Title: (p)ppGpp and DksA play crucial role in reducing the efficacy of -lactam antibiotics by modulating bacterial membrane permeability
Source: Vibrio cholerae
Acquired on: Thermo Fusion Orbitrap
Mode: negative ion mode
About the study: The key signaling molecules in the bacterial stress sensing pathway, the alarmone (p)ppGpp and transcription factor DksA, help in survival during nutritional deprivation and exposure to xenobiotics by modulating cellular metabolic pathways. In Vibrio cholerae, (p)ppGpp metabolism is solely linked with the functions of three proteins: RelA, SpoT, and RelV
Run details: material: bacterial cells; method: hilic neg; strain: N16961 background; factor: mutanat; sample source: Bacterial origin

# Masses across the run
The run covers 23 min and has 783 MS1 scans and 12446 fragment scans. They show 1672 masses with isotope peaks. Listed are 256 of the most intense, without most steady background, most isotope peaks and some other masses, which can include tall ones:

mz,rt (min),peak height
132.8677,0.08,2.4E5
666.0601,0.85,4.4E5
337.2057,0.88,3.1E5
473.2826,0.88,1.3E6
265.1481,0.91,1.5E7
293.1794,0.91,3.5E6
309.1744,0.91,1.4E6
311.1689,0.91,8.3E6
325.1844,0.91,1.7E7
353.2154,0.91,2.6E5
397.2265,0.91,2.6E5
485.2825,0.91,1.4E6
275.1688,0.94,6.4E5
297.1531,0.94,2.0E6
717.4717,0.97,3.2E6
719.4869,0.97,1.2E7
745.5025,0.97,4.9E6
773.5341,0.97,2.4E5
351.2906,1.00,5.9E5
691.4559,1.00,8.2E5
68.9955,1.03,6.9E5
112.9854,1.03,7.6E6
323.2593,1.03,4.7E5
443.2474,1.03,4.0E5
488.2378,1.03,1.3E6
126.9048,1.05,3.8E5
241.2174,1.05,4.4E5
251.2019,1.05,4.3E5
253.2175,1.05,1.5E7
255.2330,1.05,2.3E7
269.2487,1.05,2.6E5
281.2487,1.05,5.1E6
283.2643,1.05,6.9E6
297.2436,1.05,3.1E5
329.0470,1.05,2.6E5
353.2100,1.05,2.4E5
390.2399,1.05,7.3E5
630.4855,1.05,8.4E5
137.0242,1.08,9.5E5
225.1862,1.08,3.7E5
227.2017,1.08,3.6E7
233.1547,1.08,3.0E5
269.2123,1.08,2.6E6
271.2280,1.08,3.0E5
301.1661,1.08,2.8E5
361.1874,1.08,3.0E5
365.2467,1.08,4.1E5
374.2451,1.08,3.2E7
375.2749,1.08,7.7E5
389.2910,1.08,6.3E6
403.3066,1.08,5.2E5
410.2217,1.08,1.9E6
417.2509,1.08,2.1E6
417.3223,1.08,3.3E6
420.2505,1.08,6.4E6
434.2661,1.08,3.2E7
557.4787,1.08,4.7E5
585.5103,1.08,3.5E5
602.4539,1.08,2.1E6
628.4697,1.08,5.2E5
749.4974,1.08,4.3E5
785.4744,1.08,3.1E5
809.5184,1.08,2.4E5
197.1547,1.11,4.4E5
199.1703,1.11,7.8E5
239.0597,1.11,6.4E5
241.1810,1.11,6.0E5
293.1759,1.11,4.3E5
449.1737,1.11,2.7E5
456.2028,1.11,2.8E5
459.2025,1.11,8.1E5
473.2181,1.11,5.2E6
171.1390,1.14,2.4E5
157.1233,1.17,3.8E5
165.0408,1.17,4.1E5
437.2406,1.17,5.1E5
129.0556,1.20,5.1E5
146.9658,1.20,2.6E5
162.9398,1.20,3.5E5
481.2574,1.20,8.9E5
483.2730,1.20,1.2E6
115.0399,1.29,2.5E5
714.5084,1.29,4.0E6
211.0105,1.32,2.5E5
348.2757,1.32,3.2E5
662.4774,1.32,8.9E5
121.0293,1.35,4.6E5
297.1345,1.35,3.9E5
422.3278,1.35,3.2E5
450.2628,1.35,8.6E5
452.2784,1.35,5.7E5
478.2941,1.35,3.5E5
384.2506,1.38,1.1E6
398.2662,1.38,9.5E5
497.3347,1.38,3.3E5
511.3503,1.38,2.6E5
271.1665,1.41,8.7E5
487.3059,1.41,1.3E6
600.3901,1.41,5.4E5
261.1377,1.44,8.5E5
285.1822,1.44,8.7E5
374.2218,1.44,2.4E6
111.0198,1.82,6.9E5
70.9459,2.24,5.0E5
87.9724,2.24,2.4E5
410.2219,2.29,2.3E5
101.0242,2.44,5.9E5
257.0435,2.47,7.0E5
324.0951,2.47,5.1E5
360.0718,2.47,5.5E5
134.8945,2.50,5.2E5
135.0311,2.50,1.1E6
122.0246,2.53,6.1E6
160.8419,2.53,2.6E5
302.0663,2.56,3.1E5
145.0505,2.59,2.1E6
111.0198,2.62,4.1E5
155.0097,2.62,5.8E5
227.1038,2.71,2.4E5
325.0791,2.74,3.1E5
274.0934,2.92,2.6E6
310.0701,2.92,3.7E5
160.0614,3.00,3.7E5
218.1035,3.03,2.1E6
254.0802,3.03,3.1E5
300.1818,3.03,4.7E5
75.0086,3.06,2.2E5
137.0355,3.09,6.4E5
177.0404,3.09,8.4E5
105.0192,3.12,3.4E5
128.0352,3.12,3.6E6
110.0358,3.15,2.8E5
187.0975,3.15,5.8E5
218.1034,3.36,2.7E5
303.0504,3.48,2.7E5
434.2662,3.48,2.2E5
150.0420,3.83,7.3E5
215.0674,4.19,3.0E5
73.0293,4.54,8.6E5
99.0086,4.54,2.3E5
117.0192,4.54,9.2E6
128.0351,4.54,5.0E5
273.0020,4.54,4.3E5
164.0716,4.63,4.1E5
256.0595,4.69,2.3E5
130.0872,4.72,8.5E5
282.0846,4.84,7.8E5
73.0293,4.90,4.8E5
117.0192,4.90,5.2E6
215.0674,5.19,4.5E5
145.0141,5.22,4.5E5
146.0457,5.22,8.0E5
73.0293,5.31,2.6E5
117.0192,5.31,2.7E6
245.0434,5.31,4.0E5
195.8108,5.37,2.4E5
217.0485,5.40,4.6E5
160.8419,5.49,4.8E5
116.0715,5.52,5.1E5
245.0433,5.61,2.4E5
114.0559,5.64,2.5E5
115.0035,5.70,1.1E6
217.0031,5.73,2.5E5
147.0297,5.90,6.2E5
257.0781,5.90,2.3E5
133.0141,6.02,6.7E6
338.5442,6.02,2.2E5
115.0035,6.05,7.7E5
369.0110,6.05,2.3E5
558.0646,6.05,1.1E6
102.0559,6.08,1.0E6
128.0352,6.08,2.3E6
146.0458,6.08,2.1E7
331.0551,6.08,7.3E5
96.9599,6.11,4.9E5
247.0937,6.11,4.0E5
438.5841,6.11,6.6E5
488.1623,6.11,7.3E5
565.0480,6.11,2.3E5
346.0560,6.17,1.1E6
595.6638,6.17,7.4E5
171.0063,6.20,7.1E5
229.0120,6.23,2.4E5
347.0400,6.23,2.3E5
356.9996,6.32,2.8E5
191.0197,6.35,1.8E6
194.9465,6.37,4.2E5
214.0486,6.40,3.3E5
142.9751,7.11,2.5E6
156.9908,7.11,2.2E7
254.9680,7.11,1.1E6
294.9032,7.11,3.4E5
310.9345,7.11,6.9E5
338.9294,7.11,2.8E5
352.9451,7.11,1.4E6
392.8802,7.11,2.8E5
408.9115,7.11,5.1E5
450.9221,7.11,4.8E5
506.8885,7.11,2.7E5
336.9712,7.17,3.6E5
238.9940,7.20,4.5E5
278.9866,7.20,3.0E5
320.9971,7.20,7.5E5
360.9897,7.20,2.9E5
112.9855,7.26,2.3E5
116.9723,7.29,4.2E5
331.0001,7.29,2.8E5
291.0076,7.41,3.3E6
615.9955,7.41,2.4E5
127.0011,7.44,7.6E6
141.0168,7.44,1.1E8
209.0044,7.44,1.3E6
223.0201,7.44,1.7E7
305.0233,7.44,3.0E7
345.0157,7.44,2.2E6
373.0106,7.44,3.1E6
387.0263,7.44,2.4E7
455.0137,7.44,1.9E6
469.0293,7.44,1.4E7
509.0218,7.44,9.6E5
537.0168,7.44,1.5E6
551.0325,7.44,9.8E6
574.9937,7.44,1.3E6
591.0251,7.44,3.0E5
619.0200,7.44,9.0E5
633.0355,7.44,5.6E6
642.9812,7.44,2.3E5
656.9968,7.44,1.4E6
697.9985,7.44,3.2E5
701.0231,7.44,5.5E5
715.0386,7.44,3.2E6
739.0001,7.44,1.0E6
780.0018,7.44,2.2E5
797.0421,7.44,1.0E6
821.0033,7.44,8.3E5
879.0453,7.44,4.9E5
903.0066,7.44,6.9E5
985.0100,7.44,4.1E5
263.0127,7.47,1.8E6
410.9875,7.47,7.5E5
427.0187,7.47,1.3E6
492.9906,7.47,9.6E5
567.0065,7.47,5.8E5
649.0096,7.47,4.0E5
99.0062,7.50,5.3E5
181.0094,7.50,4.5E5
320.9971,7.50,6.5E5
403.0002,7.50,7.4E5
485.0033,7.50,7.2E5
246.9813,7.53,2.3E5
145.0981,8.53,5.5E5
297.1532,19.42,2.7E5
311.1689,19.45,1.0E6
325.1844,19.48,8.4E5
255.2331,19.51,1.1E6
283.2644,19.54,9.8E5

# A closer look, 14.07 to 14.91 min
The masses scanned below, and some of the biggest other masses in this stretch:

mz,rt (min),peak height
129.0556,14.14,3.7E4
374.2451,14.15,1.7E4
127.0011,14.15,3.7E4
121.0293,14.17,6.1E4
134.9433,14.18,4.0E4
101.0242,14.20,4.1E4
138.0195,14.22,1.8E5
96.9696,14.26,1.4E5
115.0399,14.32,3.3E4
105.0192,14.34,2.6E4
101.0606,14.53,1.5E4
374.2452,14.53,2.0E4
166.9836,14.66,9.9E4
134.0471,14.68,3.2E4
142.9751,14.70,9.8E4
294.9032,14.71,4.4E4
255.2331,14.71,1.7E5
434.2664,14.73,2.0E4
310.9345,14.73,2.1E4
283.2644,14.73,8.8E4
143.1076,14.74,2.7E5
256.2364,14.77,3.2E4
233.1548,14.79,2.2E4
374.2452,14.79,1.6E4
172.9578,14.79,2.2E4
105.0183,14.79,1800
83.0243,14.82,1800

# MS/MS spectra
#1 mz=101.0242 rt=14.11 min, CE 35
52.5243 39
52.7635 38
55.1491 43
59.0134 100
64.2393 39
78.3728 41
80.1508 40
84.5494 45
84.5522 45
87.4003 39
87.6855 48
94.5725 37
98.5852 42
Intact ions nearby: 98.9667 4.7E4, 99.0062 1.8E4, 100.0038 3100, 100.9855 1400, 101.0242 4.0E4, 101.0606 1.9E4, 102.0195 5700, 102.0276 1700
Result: Composition C4H5O3-; not identified further. This scan alone may not settle the call. Some main peaks are unassigned, so the spectrum may be mixed.

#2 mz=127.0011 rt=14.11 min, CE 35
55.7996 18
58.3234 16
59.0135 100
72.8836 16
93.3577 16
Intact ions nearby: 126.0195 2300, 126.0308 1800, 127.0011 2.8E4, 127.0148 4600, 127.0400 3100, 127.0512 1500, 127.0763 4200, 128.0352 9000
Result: Ion C3H4NaO4-, likely [M+Na-2H]- of C3H6O4; structure open. Another ion of the same compound would help confirm this.
Peak assignments: 59.0135 C2H3O2- loss of CHNaO2

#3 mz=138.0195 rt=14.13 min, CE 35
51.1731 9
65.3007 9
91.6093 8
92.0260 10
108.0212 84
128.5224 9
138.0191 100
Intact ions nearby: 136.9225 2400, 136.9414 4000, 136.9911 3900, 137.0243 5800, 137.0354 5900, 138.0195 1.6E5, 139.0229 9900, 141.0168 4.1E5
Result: Tentatively 4-Nitrophenol, O=[N+]([O-])c1ccc(O)cc1 (C6H5NO3, [M-H]-).

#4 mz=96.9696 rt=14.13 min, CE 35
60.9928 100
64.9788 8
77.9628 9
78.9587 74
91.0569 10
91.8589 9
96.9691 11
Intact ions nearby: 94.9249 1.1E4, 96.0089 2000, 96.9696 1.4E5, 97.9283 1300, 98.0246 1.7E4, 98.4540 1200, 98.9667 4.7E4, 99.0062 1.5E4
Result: Tentative composition CH2ClO3-. This scan alone may not settle the call.
Peak assignments: 96.9691 CH2ClO3- precursor | 78.9587 CClO2- loss of H2O | 60.9928 CHO3- loss of HCl

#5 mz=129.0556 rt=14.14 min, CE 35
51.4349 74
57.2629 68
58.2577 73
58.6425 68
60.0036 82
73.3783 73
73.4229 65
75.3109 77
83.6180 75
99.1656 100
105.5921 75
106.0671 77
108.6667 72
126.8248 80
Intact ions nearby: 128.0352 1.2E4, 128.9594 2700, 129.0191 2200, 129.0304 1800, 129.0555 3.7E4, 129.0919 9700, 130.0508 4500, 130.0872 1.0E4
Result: Composition C6H9O3-; not identified further. This scan alone may not settle the call. Some main peaks are unassigned, so the spectrum may be mixed.

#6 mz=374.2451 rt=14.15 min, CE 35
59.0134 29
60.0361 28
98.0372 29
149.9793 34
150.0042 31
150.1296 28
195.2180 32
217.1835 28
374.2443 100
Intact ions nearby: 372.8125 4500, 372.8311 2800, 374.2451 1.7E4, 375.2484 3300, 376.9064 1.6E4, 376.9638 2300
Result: Tentative composition C21H32N3O3-. Another ion of the same compound would help confirm this.

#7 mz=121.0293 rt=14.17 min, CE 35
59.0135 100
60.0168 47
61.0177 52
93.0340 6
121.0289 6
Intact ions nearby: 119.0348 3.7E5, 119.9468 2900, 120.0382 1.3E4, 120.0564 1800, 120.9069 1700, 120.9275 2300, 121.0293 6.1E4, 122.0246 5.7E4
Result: Ion C7H5O2-, likely [M-H]- of C7H6O2; structure open.

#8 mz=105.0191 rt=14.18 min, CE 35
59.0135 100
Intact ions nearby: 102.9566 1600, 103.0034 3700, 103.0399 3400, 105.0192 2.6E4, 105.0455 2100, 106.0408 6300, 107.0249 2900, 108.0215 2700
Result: Tentative composition C3H5O4-.
Peak assignments: 59.0135 C2H3O2- loss of CH2O2

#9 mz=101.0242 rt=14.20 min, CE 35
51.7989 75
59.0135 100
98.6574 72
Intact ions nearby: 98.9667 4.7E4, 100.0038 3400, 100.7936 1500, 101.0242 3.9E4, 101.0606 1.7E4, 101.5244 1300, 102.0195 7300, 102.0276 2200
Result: Composition C4H5O3-; not identified further. This scan alone may not settle the call. Some main peaks are unassigned, so the spectrum may be mixed.

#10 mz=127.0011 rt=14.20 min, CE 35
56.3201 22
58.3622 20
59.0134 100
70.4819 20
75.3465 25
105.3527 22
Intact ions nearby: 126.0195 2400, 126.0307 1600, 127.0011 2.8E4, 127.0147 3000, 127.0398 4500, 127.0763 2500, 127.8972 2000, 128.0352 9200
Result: Composition C3H4NaO4-; not identified further. Another ion of the same compound would help confirm this. Some main peaks are unassigned, so the spectrum may be mixed.

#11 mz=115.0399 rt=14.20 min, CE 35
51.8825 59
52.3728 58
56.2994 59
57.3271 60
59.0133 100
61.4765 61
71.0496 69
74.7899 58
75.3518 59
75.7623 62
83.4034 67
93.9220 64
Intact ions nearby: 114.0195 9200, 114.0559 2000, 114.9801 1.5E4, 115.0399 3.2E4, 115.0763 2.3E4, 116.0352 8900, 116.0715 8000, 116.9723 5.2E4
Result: Tentative composition C5H7O3-. Some main peaks are unassigned, so the spectrum may be mixed. The spectrum may be mixed.

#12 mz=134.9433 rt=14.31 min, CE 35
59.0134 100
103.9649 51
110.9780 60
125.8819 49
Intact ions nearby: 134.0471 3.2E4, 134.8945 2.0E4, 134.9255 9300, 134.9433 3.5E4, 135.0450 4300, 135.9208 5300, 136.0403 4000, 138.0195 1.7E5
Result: Reads as inorganic or metal-containing ion. The spectrum may be mixed.

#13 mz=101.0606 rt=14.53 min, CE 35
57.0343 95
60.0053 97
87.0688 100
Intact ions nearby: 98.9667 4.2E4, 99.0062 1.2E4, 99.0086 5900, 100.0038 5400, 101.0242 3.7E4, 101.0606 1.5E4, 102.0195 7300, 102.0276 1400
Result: Composition C5H9O2-; not identified further. This scan alone may not settle the call. The spectrum may be mixed.

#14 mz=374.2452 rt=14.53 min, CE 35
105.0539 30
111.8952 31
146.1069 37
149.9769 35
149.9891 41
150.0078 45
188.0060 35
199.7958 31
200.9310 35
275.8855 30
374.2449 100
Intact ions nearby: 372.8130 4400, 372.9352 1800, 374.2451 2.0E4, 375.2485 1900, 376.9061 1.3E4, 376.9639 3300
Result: Tentative composition C21H32N3O3-. Another ion of the same compound would help confirm this. Some main peaks are unassigned, so the spectrum may be mixed.

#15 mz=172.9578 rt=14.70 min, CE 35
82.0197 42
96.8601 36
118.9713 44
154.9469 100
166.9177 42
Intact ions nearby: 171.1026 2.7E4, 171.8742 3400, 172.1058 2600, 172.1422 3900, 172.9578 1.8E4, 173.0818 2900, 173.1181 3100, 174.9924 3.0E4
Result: Reads as inorganic or metal-containing ion.

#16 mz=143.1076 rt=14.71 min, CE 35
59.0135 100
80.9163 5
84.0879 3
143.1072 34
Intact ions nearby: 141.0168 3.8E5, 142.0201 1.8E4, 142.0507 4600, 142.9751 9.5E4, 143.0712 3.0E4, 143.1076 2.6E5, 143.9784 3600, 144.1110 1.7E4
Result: Ion C8H15O2-, likely [M-H]- of C8H16O2; structure open.
Ranked candidates for C8H16O2 [M-H]-: Hexyl acetate, CCCCCCOC(C)=O (25%) | none of these (75%)
Peak assignments: 143.1072 C8H15O2- precursor | 59.0135 C2H3O2- loss of C6H12

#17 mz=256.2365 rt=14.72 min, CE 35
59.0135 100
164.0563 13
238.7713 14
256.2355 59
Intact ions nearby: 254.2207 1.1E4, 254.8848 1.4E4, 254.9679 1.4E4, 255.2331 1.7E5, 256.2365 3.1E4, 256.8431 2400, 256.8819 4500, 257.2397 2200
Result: Ion C16H31O2-, likely [M-H]- of C16H32O2; structure open. What was isolated is the M+1 isotope of that ion.

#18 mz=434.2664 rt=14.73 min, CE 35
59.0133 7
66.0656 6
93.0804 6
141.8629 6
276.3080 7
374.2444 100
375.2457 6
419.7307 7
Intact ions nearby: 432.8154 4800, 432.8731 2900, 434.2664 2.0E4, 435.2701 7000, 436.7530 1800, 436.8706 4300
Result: Tentative composition C23H36N3O5-. This scan alone may not settle the call.
Peak assignments: 374.2444 C21H32N3O3- loss of C2H4O2 | 59.0133 C2H3O2-

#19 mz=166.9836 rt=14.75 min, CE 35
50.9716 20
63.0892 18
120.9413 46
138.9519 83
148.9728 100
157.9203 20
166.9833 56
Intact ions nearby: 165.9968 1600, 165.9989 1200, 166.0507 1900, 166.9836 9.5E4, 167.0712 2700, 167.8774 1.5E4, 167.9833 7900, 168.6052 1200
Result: Reads as inorganic or metal-containing ion. This scan alone may not settle the call.

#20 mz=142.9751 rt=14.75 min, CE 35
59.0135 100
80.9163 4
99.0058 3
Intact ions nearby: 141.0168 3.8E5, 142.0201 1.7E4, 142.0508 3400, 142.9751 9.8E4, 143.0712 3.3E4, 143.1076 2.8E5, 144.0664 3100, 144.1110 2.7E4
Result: Tentative composition C2H4ClO5-. Another ion of the same compound would help confirm this. The spectrum may be mixed.

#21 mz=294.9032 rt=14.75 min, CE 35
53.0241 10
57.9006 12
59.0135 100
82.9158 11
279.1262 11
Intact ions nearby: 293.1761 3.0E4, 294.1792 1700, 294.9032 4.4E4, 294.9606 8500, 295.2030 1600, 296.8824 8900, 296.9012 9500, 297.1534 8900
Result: Probably not a sample metabolite as such: salt cluster ion, C4H6O8ClK2-. This scan alone may not settle the call.

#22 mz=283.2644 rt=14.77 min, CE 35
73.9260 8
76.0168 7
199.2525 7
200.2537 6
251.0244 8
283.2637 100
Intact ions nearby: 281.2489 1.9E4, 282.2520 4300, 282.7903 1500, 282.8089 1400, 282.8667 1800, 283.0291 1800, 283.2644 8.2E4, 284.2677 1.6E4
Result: Tentative composition C18H35O2-.

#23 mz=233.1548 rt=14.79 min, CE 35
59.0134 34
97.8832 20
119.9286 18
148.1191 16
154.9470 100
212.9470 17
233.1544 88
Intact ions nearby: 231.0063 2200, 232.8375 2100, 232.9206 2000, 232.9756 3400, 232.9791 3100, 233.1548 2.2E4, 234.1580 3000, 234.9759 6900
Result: Tentative composition C15H21O2-. This scan alone may not settle the call. Some main peaks are unassigned, so the spectrum may be mixed.

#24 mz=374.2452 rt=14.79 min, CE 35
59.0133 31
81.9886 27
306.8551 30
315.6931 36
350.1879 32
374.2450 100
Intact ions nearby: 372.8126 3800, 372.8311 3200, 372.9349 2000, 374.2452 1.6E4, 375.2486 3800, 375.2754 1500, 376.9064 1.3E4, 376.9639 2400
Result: Tentative composition C21H32N3O3-. Another ion of the same compound would help confirm this.

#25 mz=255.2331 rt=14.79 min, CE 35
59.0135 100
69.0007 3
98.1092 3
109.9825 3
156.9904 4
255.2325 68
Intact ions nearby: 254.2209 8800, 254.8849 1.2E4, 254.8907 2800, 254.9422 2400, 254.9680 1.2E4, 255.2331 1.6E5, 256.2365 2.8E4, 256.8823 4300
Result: Ion C16H31O2-, likely [M-H]- of C16H32O2; structure open.
Ranked candidates for C16H32O2 [M-H]-: Tetradecyl acetate, CCCCCCCCCCCCCCOC(C)=O (25%) | tetradecan-2-yl acetate, CCCCCCCCCCCCC(C)OC(C)=O (3%) | none of these (72%)
Peak assignments: 255.2325 C16H31O2- precursor | 59.0135 C2H3O2-

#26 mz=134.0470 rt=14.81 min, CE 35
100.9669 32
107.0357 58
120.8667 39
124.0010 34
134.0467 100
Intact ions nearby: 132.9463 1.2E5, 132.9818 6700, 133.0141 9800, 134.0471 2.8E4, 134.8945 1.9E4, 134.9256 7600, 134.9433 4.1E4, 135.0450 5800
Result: Tentative composition C5H4N5-. This scan alone may not settle the call.

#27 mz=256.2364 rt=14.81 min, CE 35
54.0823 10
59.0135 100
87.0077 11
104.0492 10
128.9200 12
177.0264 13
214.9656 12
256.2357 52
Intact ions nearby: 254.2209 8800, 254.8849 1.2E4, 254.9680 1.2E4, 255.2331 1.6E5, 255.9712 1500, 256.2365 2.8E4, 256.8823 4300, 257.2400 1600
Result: Composition C16H31O2-; not identified further. What was isolated is the M+1 isotope of that ion.

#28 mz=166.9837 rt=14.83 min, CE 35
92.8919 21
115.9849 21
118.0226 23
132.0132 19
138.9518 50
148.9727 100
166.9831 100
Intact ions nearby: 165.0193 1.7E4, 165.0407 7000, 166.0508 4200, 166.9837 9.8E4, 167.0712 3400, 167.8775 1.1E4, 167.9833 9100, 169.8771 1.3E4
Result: Reads as inorganic or metal-containing ion.

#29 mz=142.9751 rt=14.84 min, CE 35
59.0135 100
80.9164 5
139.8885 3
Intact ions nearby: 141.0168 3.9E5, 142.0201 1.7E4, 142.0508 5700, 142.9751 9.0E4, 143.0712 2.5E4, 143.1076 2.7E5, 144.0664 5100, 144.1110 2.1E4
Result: Tentative composition C2H4ClO5-. Another ion of the same compound would help confirm this. The spectrum may be mixed.

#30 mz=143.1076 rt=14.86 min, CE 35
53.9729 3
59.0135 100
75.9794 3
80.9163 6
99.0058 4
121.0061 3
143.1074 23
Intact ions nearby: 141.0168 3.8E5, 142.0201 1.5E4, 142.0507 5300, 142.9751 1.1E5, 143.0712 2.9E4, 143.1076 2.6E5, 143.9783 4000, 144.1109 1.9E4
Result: Ion C8H15O2-, likely [M-H]- of C8H16O2; structure open.
Ranked candidates for C8H16O2 [M-H]-: octanoate, CCCCCCCC(=O)O (33%) | Hexyl acetate, CCCCCCOC(C)=O (4%) | none of these (63%)
Peak assignments: 143.1074 C8H15O2- precursor | 59.0135 C2H3O2- loss of C6H12

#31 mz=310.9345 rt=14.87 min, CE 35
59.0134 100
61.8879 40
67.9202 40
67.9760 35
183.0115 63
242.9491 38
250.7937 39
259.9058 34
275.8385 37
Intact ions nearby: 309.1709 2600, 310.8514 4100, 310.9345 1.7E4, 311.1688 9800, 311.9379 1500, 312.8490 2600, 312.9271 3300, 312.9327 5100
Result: Reads as inorganic or metal-containing ion.

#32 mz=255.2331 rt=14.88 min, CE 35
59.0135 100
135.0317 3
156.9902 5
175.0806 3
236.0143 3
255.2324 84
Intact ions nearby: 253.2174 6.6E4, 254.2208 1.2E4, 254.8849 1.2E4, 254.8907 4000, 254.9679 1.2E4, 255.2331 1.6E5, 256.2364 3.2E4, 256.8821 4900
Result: Ion C16H31O2-, likely [M-H]- of C16H32O2; structure open.
Ranked candidates for C16H32O2 [M-H]-: Tetradecyl acetate, CCCCCCCCCCCCCCOC(C)=O (25%) | none of these (75%)
Peak assignments: 255.2324 C16H31O2- precursor | 59.0135 C2H3O2-

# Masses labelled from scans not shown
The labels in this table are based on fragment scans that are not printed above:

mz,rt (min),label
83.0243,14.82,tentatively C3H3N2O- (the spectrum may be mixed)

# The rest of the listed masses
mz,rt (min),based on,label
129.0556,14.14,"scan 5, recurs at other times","probably C6H9O3- (the spectrum may be mixed) (perhaps background, or a peak's tail)"
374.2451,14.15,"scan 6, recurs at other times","tentatively C21H32N3O3- (perhaps background, or a peak's tail)"
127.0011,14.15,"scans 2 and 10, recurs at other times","probably C3H6O4 [M+Na-2H]- (perhaps background, or a peak's tail)"
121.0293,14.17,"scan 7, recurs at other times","probably C7H6O2 [M-H]- (perhaps background, or a peak's tail)"
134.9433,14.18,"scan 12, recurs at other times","probably an inorganic or metal-containing ion (perhaps background, or a peak's tail)"
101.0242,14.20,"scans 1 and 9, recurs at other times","probably C4H5O3- (the spectrum may be mixed) (perhaps background, or a peak's tail)"
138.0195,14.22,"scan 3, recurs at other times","tentatively 4-Nitrophenol, C6H5NO3 [M-H]-, usually a lab contaminant (perhaps background, or a peak's tail)"
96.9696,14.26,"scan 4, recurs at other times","tentatively CH2ClO3- (perhaps background, or a peak's tail)"
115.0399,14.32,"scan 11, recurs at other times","tentatively C5H7O3- (the spectrum may be mixed) (perhaps background, or a peak's tail)"
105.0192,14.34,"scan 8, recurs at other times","tentatively C3H5O4- (perhaps background, or a peak's tail)"
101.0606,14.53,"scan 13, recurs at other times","probably C5H9O2- (the spectrum may be mixed) (perhaps background, or a peak's tail)"
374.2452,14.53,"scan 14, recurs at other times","tentatively C21H32N3O3- (the spectrum may be mixed) (perhaps background, or a peak's tail)"
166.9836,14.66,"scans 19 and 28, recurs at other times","probably an inorganic or metal-containing ion (perhaps background, or a peak's tail)"
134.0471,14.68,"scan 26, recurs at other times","tentatively C5H4N5- (perhaps background, or a peak's tail)"
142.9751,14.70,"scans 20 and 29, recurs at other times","tentatively C2H4ClO5- (the spectrum may be mixed) (perhaps background, or a peak's tail)"
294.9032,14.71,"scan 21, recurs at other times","probably a salt cluster ion (perhaps background, or a peak's tail)"
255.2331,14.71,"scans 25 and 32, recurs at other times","probably C16H32O2 [M-H]- (perhaps background, or a peak's tail)"
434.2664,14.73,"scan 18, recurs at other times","tentatively C23H36N3O5- (perhaps background, or a peak's tail)"
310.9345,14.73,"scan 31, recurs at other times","probably an inorganic or metal-containing ion (perhaps background, or a peak's tail)"
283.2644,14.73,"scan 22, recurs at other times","tentatively C18H35O2- (perhaps background, or a peak's tail)"
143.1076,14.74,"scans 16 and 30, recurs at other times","probably C8H16O2 [M-H]- (perhaps background, or a peak's tail)"
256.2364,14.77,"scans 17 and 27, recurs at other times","perhaps an isotope peak of C16H31O2- (perhaps background, or a peak's tail)"
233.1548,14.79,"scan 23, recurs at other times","tentatively C15H21O2- (the spectrum may be mixed) (perhaps background, or a peak's tail)"
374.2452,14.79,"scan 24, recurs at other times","tentatively C21H32N3O3- (perhaps background, or a peak's tail)"
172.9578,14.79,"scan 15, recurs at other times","probably an inorganic or metal-containing ion (perhaps background, or a peak's tail)"
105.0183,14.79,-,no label